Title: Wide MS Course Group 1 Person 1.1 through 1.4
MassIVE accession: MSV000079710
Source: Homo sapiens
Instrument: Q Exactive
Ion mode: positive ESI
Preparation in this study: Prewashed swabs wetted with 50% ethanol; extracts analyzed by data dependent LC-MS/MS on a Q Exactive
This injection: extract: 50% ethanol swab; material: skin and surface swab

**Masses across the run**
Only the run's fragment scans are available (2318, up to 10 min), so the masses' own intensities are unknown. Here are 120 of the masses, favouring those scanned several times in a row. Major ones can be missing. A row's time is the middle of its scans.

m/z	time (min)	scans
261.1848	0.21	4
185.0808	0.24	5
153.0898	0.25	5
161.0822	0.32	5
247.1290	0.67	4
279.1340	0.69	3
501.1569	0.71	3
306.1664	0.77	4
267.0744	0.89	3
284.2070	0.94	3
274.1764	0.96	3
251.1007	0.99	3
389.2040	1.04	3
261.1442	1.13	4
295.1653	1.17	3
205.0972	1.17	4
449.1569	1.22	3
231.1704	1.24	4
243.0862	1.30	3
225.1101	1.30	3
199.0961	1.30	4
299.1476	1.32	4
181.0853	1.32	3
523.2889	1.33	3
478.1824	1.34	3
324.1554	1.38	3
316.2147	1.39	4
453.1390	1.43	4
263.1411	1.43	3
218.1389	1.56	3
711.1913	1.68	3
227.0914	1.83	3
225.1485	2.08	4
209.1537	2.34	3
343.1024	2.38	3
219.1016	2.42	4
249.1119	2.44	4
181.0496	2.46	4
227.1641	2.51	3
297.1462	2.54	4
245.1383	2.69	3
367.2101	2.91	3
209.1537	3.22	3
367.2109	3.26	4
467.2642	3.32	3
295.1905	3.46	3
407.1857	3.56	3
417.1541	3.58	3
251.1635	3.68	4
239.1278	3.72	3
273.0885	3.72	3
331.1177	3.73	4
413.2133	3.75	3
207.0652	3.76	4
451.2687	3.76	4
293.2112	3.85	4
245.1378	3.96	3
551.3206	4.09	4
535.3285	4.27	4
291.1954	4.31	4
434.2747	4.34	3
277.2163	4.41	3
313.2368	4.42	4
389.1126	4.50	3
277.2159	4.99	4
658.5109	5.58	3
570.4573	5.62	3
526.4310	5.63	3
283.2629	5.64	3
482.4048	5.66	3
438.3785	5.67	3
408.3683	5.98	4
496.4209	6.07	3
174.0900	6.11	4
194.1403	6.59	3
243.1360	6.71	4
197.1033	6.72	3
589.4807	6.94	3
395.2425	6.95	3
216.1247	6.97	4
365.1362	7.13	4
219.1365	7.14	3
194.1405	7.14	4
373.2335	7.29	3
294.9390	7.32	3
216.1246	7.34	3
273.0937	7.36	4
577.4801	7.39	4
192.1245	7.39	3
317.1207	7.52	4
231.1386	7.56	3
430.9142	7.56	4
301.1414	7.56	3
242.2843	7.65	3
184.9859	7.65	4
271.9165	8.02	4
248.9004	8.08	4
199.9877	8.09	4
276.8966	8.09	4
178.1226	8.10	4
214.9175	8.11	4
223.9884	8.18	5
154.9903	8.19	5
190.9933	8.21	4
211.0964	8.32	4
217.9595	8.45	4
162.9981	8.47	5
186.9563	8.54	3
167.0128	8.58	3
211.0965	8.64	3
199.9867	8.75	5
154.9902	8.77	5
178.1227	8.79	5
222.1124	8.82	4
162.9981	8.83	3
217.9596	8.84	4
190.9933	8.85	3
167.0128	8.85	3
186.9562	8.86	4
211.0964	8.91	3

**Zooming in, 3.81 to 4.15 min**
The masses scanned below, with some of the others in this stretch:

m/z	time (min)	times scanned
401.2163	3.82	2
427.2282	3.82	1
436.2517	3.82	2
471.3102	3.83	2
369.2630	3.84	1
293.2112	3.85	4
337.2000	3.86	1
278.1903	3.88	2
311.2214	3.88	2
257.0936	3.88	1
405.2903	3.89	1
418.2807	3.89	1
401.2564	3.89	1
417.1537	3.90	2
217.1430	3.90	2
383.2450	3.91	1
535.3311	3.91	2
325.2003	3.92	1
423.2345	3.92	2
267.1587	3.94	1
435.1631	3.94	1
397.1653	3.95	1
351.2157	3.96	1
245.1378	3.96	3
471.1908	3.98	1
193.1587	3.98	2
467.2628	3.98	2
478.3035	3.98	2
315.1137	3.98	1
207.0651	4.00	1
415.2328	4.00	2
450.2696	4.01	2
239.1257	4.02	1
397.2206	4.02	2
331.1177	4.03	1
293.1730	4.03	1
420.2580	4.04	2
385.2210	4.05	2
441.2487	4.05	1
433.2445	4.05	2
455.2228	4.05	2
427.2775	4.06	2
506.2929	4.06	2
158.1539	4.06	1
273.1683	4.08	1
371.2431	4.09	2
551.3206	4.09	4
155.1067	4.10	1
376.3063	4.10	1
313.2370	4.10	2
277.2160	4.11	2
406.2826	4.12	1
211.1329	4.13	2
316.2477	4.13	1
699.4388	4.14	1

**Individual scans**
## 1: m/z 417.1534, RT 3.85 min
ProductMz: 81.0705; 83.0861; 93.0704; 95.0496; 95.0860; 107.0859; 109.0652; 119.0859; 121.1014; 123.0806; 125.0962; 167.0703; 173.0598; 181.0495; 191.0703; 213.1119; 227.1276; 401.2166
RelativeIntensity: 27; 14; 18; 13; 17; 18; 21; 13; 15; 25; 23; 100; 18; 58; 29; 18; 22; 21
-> Tentative composition C22H25O8+. A better scan would help confirm this.
Peak formulas, by exact mass:
  81.0705 C6H9+
  83.0861 C6H11+
  93.0704 C7H9+
  95.0496 C6H7O+
  95.0860 C7H11+
  107.0859 C8H11+
  109.0652 C7H9O+
  119.0859 C9H11+
  121.1014 C9H13+
  123.0806 C8H11O+
  125.0962 C8H13O+
  167.0703 C9H11O3+
  173.0598 C11H9O2+
  181.0495 C9H9O4+
  191.0703 C11H11O3+
  213.1119 C11H17O4+
  227.1276 C12H19O4+

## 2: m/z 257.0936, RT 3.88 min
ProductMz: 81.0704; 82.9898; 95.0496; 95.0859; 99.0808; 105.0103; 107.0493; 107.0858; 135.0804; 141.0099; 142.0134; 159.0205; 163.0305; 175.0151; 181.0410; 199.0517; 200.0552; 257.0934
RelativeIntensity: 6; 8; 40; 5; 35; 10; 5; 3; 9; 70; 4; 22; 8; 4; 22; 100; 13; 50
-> Candidate ion formulas, none certain: C12H18O4P+, score 0.57. The first would be C12H17O4P as [M+H]+. If C12H18O4P+: assigned product ions: 199.0517 C9H12O3P+, 159.0205 C6H8O3P+, 135.0804 C9H11O+, 107.0493 C7H7O+, 99.0808 C6H11O+, 95.0859 C7H11+, 95.0496 C6H7O+, 82.9898 H4O3P+, 81.0704 C6H9+.

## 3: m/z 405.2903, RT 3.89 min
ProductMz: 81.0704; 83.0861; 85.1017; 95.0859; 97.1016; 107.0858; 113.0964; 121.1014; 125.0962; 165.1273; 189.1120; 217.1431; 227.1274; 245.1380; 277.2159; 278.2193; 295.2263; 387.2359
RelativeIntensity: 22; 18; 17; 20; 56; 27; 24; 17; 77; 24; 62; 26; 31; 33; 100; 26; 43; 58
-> Small ions: 125.0962 C8H13O+, 121.1014 C9H13+, 113.0964 C7H13O+, 107.0858 C8H11+, 97.1016 C7H13+, 95.0859 C7H11+, 85.1017 C6H13+, 83.0861 C6H11+, 81.0704 C6H9+.

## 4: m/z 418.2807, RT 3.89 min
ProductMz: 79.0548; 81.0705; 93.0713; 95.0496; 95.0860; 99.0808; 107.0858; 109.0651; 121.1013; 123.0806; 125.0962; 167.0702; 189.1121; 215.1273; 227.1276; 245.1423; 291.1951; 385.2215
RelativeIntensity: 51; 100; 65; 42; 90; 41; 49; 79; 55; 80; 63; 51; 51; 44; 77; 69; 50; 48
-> Candidate ion formulas, none certain: C21H40NO7+, score 0.43. Small ions: 125.0962 C8H13O+, 123.0806 C8H11O+, 121.1013 C9H13+, 109.0651 C7H9O+, 107.0858 C8H11+, 99.0808 C6H11O+, 95.0860 C7H11+, 95.0496 C6H7O+, 81.0705 C6H9+, 79.0548 C6H7+.

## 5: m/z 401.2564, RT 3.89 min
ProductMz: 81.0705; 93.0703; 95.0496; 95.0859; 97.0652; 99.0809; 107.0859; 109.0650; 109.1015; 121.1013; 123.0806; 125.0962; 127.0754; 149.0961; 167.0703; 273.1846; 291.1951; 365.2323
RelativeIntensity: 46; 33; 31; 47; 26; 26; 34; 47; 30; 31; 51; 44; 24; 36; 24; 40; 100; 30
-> Candidate ion formulas, none certain: C22H33N4O3+, score 0.38. Small ions: 149.0961 C10H13O+, 127.0754 C7H11O2+, 125.0962 C8H13O+, 123.0806 C8H11O+, 121.1013 C9H13+, 109.1015 C8H13+, 109.0650 C7H9O+, 107.0859 C8H11+, 99.0809 C6H11O+, 97.0652 C6H9O+, 95.0859 C7H11+, 95.0496 C6H7O+, 93.0703 C7H9+, 81.0705 C6H9+.

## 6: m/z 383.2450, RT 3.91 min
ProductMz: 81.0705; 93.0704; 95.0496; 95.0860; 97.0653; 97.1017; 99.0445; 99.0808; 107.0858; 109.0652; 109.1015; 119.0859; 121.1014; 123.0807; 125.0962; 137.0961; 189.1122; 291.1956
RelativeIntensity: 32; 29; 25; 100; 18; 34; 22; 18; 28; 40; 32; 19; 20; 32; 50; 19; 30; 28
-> Tentative composition C21H35O6+. This ion alone may not settle the call.
Peak formulas, by exact mass:
  81.0705 C6H9+
  93.0704 C7H9+
  95.0496 C6H7O+
  95.0860 C7H11+
  97.0653 C6H9O+
  97.1017 C7H13+
  99.0445 C5H7O2+
  99.0808 C6H11O+
  107.0858 C8H11+
  109.0652 C7H9O+
  109.1015 C8H13+
  119.0859 C9H11+
  121.1014 C9H13+
  123.0807 C8H11O+
  125.0962 C8H13O+
  137.0961 C9H13O+
  189.1122 C9H17O4+
  291.1956 C18H27O3+ (loss of C3H8O3)

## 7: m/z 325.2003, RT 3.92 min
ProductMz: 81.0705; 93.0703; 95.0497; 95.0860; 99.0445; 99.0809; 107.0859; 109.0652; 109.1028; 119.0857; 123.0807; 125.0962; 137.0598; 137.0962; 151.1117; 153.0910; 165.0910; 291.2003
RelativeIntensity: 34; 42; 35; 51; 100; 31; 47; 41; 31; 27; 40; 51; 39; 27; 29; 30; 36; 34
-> Likely formula C18H28O5 ([M+H]+, ion C18H29O5+).
Ranked candidates for C18H28O5 [M+H]+:
  Hymeglusin, CC(=CC(=O)O)C=C(C)CC(C)CCCCC1OC(=O)C1CO 0.09
  CC12CC3OCCCC3OC1CC1OC3CCCOC3CC1O2 0.05
  none of these 0.86
Peak formulas, by exact mass:
  81.0705 C6H9+
  93.0703 C7H9+
  95.0497 C6H7O+
  95.0860 C7H11+
  99.0445 C5H7O2+
  99.0809 C6H11O+
  107.0859 C8H11+
  109.0652 C7H9O+
  119.0857 C9H11+
  123.0807 C8H11O+
  125.0962 C8H13O+
  137.0598 C8H9O2+
  137.0962 C9H13O+
  151.1117 C10H15O+
  153.0910 C9H13O2+
  165.0910 C10H13O2+

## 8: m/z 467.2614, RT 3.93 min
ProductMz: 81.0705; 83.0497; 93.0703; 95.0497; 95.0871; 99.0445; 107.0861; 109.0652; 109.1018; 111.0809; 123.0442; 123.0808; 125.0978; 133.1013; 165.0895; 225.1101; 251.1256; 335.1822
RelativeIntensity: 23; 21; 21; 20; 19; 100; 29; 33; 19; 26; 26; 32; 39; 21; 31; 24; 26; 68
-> Small ions: 133.1013 C10H13+, 123.0808 C8H11O+, 123.0442 C7H7O2+, 111.0809 C7H11O+, 109.1018 C8H13+, 109.0652 C7H9O+, 107.0861 C8H11+, 99.0445 C5H7O2+, 95.0497 C6H7O+, 93.0703 C7H9+, 83.0497 C5H7O+, 81.0705 C6H9+.

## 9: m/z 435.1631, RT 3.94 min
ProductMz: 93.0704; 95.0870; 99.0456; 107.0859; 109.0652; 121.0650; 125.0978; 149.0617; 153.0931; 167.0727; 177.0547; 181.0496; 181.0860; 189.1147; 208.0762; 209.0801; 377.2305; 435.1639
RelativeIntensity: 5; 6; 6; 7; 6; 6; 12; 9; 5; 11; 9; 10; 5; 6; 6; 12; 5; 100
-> Tentative composition C22H27O9+. This ion alone may not settle the call.
Peak formulas, by exact mass:
  93.0704 C7H9+
  107.0859 C8H11+
  109.0652 C7H9O+
  121.0650 C8H9O+
  177.0547 C10H9O3+
  181.0496 C9H9O4+
  181.0860 C10H13O3+
  209.0801 C11H13O4+
  435.1639 C22H27O9+ (precursor)

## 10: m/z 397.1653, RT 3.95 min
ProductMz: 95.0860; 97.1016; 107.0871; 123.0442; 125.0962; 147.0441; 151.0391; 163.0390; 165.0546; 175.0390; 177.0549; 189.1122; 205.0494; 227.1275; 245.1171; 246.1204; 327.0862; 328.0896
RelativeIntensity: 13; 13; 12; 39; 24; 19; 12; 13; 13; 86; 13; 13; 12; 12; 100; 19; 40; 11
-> Tentative composition C23H25O6+.
Peak formulas, by exact mass:
  95.0860 C7H11+
  97.1016 C7H13+
  123.0442 C7H7O2+
  125.0962 C8H13O+
  147.0441 C9H7O2+
  151.0391 C8H7O3+
  163.0390 C9H7O3+
  165.0546 C9H9O3+
  175.0390 C10H7O3+
  177.0549 C10H9O3+
  189.1122 C9H17O4+
  205.0494 C11H9O4+
  227.1275 C12H19O4+
  245.1171 C15H17O3+
  327.0862 C18H15O6+ (loss of C5H10)

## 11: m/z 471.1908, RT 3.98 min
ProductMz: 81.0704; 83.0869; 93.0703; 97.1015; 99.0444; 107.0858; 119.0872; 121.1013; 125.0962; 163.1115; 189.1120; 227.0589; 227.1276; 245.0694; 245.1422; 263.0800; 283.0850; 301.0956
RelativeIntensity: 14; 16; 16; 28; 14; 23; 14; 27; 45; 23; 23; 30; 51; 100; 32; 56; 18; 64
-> Candidate ion formulas, none certain: C28H27N2O5+, score 0.45. Small ions: 125.0962 C8H13O+, 121.1013 C9H13+, 107.0858 C8H11+, 99.0444 C5H7O2+, 97.1015 C7H13+, 93.0703 C7H9+, 81.0704 C6H9+.

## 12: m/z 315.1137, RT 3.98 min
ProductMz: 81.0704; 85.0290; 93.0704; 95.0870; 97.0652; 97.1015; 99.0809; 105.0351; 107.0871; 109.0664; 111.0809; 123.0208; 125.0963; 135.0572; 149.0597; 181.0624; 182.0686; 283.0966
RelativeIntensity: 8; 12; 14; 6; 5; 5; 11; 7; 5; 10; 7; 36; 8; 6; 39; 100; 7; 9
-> Small ions: 125.0963 C8H13O+, 111.0809 C7H11O+, 99.0809 C6H11O+, 97.1015 C7H13+, 97.0652 C6H9O+, 93.0704 C7H9+, 85.0290 C4H5O2+, 81.0704 C6H9+.

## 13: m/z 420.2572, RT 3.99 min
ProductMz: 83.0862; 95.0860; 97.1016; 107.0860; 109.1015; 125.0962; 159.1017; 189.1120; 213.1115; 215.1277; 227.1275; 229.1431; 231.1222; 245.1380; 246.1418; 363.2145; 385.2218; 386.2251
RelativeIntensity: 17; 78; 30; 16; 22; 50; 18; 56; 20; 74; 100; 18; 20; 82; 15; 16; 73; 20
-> Tentative composition C20H38NO8+.
Peak formulas, by exact mass:
  83.0862 C6H11+
  95.0860 C7H11+
  97.1016 C7H13+
  107.0860 C8H11+
  109.1015 C8H13+
  125.0962 C8H13O+
  159.1017 C8H15O3+
  189.1120 C9H17O4+
  213.1115 C11H17O4+
  215.1277 C11H19O4+
  227.1275 C12H19O4+
  229.1431 C12H21O4+
  231.1222 C11H19O5+
  245.1380 C12H21O5+
  385.2218 C20H33O7+ (loss of H2O + NH3)

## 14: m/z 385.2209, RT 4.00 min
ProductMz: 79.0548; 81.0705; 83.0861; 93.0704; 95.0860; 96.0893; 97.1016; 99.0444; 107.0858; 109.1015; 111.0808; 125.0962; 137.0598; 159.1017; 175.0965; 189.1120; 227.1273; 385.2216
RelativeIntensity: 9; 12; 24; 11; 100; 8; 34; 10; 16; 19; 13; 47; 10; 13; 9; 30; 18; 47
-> Tentative composition C20H33O7+. This ion alone may not settle the call.
Peak formulas, by exact mass:
  79.0548 C6H7+
  81.0705 C6H9+
  83.0861 C6H11+
  93.0704 C7H9+
  95.0860 C7H11+
  97.1016 C7H13+
  99.0444 C5H7O2+
  107.0858 C8H11+
  109.1015 C8H13+
  111.0808 C7H11O+
  125.0962 C8H13O+
  137.0598 C8H9O2+
  159.1017 C8H15O3+
  175.0965 C8H15O4+
  189.1120 C9H17O4+
  227.1273 C12H19O4+
  385.2216 C20H33O7+ (precursor)

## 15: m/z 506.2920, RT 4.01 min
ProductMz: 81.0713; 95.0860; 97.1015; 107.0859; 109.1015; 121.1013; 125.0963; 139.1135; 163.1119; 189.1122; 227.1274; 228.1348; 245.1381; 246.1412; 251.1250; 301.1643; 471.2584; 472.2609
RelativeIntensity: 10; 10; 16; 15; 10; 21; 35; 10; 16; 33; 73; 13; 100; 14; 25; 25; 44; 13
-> Small ions: 163.1119 C11H15O+, 125.0963 C8H13O+, 121.1013 C9H13+, 109.1015 C8H13+, 107.0859 C8H11+, 97.1015 C7H13+, 95.0860 C7H11+.

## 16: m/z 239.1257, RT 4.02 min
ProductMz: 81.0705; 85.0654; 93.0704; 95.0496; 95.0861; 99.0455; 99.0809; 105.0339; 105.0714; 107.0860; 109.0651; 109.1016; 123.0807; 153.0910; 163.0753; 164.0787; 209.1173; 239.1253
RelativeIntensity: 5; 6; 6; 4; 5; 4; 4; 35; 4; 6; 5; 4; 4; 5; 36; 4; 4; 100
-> Composition C11H20NaO4+; not identified further. Class: Fatty Acyls. This ion alone may not settle the call.
Peak formulas, by exact mass:
  81.0705 C6H9+
  85.0654 C5H9O+
  93.0704 C7H9+
  95.0496 C6H7O+
  95.0861 C7H11+
  99.0809 C6H11O+
  105.0339 C7H5O+
  107.0860 C8H11+
  109.0651 C7H9O+
  109.1016 C8H13+
  123.0807 C8H11O+
  153.0910 C9H13O2+
  239.1253 C11H20NaO4+ (precursor)

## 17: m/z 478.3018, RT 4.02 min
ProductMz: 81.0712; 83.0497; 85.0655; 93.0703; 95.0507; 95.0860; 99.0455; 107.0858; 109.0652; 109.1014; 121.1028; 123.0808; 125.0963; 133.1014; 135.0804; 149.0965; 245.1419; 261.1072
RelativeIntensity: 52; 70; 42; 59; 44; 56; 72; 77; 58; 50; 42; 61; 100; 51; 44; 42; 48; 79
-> Tentative composition C23H44NO9+.
Peak formulas, by exact mass:
  83.0497 C5H7O+
  85.0655 C5H9O+
  93.0703 C7H9+
  95.0860 C7H11+
  107.0858 C8H11+
  109.0652 C7H9O+
  109.1014 C8H13+
  123.0808 C8H11O+
  125.0963 C8H13O+
  133.1014 C10H13+
  135.0804 C9H11O+
  149.0965 C10H13O+
  245.1419 C15H19NO2+•

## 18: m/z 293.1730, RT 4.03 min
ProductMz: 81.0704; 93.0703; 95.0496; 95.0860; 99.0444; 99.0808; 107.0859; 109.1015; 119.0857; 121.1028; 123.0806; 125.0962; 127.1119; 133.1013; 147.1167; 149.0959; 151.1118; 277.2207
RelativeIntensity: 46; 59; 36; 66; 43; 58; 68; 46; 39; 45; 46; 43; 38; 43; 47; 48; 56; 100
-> Small ions: 151.1118 C10H15O+, 147.1167 C11H15+, 133.1013 C10H13+, 127.1119 C8H15O+, 125.0962 C8H13O+, 123.0806 C8H11O+, 119.0857 C9H11+, 109.1015 C8H13+, 107.0859 C8H11+, 99.0808 C6H11O+, 99.0444 C5H7O2+, 95.0860 C7H11+, 95.0496 C6H7O+, 93.0703 C7H9+, 81.0704 C6H9+.

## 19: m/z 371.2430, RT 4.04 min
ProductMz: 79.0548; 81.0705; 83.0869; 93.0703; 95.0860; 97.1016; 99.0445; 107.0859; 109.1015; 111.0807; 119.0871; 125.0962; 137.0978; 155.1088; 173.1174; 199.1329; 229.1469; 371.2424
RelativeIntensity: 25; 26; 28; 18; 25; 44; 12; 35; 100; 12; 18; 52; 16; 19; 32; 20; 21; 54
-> Tentative composition C20H35O6+. This ion alone may not settle the call.
Peak formulas, by exact mass:
  79.0548 C6H7+
  81.0705 C6H9+
  93.0703 C7H9+
  95.0860 C7H11+
  97.1016 C7H13+
  99.0445 C5H7O2+
  107.0859 C8H11+
  109.1015 C8H13+
  111.0807 C7H11O+
  125.0962 C8H13O+
  173.1174 C9H17O3+
  199.1329 C11H19O3+
  371.2424 C20H35O6+ (precursor)

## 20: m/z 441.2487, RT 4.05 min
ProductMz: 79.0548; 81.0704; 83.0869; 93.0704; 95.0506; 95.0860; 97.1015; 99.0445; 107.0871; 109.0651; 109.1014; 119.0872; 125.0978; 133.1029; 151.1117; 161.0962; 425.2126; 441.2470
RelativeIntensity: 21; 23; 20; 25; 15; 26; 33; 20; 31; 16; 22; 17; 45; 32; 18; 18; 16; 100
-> Small ions: 109.1014 C8H13+, 109.0651 C7H9O+, 99.0445 C5H7O2+, 97.1015 C7H13+, 95.0860 C7H11+, 93.0704 C7H9+, 81.0704 C6H9+, 79.0548 C6H7+.

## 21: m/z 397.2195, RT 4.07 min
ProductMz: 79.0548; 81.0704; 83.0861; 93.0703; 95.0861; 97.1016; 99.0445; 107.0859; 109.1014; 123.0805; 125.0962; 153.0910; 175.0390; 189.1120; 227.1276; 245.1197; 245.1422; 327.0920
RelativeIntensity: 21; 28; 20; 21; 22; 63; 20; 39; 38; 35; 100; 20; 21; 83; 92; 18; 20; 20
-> Candidate ion formulas, none certain: C19H34NaO7+, score 0.18. Small ions: 125.0962 C8H13O+, 123.0805 C8H11O+, 109.1014 C8H13+, 107.0859 C8H11+, 99.0445 C5H7O2+, 97.1016 C7H13+, 95.0861 C7H11+, 93.0703 C7H9+, 83.0861 C6H11+, 81.0704 C6H9+, 79.0548 C6H7+.

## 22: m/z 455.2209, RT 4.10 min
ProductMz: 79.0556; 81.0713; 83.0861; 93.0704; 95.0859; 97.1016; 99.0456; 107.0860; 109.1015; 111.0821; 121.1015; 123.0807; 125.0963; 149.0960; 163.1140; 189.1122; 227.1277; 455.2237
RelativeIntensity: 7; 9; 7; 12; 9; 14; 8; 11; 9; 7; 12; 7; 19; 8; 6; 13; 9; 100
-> Candidate ion formulas, none certain: C30H31O4+, score 0.56; C22H35N2O6S+, score 0.12. If C30H31O4+: fragments: 227.1277 C12H19O4+, 189.1122 C9H17O4+, 149.0960 C10H13O+, 125.0963 C8H13O+, 123.0807 C8H11O+, 121.1015 C9H13+, 109.1015 C8H13+, 107.0860 C8H11+, 97.1016 C7H13+, 95.0859 C7H11+, 93.0704 C7H9+, 83.0861 C6H11+.

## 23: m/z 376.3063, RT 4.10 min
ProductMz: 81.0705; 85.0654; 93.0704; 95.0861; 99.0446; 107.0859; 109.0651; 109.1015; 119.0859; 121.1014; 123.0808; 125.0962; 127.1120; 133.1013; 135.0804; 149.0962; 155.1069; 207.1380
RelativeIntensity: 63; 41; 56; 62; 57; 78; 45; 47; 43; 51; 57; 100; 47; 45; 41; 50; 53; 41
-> Candidate ion formulas, none certain: C20H42NO5+, score 0.74. The first would be C20H38O5 as [M+NH4]+. If C20H42NO5+: assigned ions: 155.1069 C9H15O2+, 149.0962 C10H13O+, 135.0804 C9H11O+, 133.1013 C10H13+, 127.1120 C8H15O+, 125.0962 C8H13O+, 123.0808 C8H11O+, 121.1014 C9H13+, 119.0859 C9H11+, 109.1015 C8H13+, 109.0651 C7H9O+, 107.0859 C8H11+, 99.0446 C5H7O2+, 95.0861 C7H11+, 93.0704 C7H9+, 85.0654 C5H9O+, 81.0705 C6H9+.

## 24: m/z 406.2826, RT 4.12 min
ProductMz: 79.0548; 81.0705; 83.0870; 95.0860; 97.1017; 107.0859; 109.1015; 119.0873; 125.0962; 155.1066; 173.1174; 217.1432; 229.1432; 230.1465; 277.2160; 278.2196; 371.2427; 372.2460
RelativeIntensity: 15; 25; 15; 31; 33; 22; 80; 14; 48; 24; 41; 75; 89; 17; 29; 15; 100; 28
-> Small ions: 173.1174 C9H17O3+, 125.0962 C8H13O+, 109.1015 C8H13+, 107.0859 C8H11+, 97.1017 C7H13+, 95.0860 C7H11+, 81.0705 C6H9+, 79.0548 C6H7+.

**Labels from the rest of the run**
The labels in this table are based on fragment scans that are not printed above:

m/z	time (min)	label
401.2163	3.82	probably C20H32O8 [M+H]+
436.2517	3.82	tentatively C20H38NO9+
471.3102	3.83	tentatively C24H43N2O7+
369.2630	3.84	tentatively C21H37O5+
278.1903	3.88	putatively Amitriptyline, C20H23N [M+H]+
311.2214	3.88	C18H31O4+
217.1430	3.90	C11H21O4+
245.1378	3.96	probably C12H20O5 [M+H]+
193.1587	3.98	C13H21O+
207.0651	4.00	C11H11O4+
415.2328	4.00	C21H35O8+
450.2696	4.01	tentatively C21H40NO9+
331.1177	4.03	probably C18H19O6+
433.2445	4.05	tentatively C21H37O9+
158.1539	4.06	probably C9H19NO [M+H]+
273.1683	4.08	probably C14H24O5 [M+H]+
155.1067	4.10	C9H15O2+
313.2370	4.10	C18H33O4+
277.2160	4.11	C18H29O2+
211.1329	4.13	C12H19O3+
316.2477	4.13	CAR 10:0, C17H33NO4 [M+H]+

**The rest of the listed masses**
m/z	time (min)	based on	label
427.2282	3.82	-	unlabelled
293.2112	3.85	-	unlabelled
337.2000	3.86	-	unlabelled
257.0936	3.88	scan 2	unlabelled
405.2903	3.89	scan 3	unlabelled
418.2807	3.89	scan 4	unlabelled
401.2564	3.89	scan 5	unlabelled
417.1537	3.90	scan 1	tentatively C22H25O8+
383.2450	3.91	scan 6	tentatively C21H35O6+
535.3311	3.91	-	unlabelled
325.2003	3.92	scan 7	probably C18H28O5 [M+H]+
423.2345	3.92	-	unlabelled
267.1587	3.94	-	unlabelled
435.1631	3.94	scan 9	tentatively C22H27O9+
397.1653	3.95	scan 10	tentatively C23H25O6+
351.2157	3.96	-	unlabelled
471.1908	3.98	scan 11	unlabelled
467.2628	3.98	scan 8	unlabelled
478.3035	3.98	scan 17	tentatively C23H44NO9+
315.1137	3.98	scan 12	unlabelled
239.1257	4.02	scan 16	probably C11H20NaO4+
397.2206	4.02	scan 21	unlabelled
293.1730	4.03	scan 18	unlabelled
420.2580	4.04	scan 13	tentatively C20H38NO8+
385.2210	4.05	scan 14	tentatively C20H33O7+
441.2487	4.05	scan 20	unlabelled
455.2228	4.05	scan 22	unlabelled
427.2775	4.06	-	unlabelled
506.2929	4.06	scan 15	unlabelled
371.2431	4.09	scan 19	tentatively C20H35O6+
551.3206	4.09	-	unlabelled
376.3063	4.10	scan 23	unlabelled
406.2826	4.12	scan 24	unlabelled
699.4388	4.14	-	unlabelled